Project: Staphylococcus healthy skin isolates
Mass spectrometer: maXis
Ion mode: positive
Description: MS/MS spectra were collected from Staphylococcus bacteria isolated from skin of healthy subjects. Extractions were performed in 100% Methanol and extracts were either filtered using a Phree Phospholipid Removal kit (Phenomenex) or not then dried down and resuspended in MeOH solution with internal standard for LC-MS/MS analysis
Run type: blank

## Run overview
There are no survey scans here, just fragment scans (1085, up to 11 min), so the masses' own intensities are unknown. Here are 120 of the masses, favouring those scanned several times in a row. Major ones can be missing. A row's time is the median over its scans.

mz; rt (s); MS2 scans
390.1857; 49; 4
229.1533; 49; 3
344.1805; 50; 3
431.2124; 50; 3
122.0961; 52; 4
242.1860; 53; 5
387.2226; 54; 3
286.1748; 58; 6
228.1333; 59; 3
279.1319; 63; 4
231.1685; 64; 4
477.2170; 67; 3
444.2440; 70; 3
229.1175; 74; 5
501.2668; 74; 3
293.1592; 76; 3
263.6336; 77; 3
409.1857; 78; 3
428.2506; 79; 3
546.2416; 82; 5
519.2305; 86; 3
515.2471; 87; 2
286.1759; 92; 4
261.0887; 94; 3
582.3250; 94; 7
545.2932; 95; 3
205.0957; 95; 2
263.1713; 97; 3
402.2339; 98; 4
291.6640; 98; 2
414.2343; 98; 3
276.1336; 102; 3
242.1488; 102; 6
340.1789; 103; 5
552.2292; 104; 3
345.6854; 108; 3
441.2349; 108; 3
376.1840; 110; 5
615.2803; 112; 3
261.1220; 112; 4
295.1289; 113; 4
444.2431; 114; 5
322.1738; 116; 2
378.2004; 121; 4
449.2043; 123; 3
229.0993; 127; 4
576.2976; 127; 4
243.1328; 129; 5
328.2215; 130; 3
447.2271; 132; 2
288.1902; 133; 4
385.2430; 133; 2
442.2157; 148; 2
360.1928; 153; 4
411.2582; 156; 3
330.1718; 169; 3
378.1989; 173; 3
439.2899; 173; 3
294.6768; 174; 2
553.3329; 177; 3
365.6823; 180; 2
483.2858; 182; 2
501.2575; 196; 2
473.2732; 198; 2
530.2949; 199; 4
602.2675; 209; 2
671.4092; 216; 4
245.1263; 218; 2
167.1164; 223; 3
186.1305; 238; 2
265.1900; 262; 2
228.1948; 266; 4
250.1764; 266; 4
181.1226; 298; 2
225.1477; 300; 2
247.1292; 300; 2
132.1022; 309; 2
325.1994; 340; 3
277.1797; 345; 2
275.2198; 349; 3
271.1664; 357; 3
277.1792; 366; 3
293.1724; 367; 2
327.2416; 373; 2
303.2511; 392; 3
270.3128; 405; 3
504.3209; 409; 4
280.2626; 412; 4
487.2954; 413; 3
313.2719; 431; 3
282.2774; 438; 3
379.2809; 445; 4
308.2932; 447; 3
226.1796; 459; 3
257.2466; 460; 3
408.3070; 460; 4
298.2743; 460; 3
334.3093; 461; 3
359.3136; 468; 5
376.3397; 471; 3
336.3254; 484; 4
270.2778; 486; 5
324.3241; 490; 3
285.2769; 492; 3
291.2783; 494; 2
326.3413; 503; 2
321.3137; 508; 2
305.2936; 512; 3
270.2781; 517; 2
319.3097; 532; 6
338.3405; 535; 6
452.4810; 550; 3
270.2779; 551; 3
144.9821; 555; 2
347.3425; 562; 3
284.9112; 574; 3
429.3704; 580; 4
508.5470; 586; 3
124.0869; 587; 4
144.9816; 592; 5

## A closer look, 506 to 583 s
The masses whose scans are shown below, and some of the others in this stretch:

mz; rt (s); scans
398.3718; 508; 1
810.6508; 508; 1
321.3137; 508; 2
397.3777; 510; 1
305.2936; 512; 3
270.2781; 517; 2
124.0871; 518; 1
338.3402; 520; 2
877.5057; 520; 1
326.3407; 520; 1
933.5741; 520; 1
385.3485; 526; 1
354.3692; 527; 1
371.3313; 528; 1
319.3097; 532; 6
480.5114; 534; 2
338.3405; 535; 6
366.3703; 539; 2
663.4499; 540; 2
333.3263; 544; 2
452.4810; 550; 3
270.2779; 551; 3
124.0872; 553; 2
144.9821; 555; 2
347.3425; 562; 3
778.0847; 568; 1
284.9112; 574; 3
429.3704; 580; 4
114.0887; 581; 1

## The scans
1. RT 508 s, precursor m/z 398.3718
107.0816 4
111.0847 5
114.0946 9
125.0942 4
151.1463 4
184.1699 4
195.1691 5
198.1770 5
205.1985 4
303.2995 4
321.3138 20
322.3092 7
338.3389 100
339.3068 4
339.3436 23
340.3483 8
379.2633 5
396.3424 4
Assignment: Formula candidates: C23H48N3O2+, score 0.23. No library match.

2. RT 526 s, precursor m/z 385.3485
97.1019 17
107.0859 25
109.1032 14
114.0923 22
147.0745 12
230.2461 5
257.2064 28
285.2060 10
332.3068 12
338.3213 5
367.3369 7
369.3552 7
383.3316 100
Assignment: Fragments with one fitting formula: 147.0745 C5H11N2O3+, 107.0859 C8H11+, 97.1019 C7H13+. No formula scored well. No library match.

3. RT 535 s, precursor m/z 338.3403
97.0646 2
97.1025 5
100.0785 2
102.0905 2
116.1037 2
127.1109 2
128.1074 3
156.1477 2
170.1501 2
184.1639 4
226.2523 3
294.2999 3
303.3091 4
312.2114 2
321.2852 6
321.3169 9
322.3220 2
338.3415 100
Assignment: A weak lead: FA 22:1 amide, C22H43NO, [M+H]+.

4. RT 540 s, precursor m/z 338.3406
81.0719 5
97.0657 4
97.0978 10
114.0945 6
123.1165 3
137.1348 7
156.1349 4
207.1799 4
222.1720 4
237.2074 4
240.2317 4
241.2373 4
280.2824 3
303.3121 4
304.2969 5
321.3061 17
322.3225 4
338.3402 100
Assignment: Best ion formula, uncertain: C22H44NO+. This scan alone may not settle the call.

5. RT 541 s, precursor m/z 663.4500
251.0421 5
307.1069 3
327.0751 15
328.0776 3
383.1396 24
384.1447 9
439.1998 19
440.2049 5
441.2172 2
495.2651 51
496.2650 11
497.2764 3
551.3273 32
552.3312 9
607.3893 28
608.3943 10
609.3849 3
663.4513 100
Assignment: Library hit: Tris(2,4-di-tert-butylphenyl)phosphate; C42H63O4P; [M+H]+; CC(C)(C)c1ccc(OP(=O)(Oc2ccc(C(C)(C)C)cc2C(C)(C)C)Oc2ccc(C(C)(C)C)cc2C(C)(C)C)c(C(C)(C)C)c1. (Organic acids and derivatives / Organic phosphoric acids and derivatives).
Peak assignments:
  327.0751 C18H16O4P+
  383.1396 C22H24O4P+
  439.1998 C26H32O4P+
  495.2651 C30H40O4P+ (C12H24 lost)
  497.2764 C30H42O4P+ (C12H22 lost)
  551.3273 C34H48O4P+ (C8H16 lost)
  607.3893 C38H56O4P+ (C4H8 lost)
  663.4513 precursor

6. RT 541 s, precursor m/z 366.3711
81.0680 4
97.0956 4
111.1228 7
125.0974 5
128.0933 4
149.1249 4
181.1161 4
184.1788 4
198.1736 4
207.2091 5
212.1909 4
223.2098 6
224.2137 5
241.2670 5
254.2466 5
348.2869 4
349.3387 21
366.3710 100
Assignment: Best ion formula, uncertain: C24H48NO+. This scan alone may not settle the call.

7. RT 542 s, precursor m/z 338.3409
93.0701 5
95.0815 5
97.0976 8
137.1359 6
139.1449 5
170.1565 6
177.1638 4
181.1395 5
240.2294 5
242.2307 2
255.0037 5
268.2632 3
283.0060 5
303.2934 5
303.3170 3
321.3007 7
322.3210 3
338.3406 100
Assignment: Best ion formula, uncertain: C22H44NO+. This scan alone may not settle the call.

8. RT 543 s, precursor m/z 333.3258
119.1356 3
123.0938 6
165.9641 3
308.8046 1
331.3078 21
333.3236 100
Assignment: Formula candidates: C22H41N2+, score 0.17. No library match.

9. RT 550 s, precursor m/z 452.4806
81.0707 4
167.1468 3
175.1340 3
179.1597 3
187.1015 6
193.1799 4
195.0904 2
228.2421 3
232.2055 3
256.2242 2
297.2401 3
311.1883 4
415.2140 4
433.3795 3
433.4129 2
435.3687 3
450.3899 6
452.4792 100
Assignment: Best ion formula, uncertain: C30H62NO+. This scan alone may not settle the call.

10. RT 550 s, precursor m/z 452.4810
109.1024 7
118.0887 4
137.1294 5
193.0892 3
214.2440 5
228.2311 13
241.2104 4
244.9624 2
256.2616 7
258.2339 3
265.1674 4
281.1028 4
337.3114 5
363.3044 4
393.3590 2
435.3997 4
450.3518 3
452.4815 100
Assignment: Best ion formula, uncertain: C30H62NO+. This scan alone may not settle the call.

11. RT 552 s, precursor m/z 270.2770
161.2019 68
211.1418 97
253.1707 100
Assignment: Best ion formula, uncertain: C17H36NO+. This scan alone may not settle the call.

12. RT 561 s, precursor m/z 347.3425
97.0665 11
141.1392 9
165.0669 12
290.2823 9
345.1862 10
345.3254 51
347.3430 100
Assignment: Fragments with one fitting formula: 141.1392 C8H17N2+, 97.0665 C6H9O+. Formula candidates: C23H43N2+, score 0.14. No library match.

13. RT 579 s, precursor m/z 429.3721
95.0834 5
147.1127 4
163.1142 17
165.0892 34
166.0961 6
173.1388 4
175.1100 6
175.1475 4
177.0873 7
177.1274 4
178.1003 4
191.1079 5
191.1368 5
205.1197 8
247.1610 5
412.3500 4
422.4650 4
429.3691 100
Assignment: Ion formula C29H49O2+; adduct and structure open.
Peak assignments:
  165.0892 C10H13O2+
  175.1100 C12H15O+
  175.1475 C13H19+
  177.1274 C12H17O+
  191.1079 C12H15O2+
  205.1197 C13H17O2+
  429.3691 precursor

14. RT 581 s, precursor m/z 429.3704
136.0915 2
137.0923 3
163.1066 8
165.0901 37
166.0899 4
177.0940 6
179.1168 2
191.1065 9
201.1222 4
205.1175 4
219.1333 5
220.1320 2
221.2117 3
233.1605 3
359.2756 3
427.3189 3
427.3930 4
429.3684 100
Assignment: Ion formula C29H49O2+; adduct and structure open.
Peak assignments:
  165.0901 C10H13O2+
  191.1065 C12H15O2+
  429.3684 precursor

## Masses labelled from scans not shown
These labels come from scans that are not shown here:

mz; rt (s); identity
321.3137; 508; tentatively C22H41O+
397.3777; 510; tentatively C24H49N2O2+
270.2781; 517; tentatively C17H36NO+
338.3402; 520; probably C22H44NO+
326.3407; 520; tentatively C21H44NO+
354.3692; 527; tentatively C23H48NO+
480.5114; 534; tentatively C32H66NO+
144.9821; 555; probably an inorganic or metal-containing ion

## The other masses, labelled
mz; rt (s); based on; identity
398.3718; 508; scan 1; not assigned
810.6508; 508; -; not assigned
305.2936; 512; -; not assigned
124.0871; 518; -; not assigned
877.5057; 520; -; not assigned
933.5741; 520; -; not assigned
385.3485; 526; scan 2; not assigned
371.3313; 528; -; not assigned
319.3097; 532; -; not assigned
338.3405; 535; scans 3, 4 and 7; tentatively FA 22:1 amide, C22H43NO [M+H]+, usually a lab contaminant
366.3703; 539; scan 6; tentatively C24H48NO+
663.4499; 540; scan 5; putatively Tris(2,4-di-tert-butylphenyl)phosphate, C42H63O4P [M+H]+, usually a lab contaminant
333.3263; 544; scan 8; not assigned
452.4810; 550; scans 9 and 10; tentatively C30H62NO+
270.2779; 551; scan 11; tentatively C17H36NO+
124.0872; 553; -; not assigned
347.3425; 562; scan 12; not assigned
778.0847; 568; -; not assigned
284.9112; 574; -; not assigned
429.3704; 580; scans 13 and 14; C29H49O2+
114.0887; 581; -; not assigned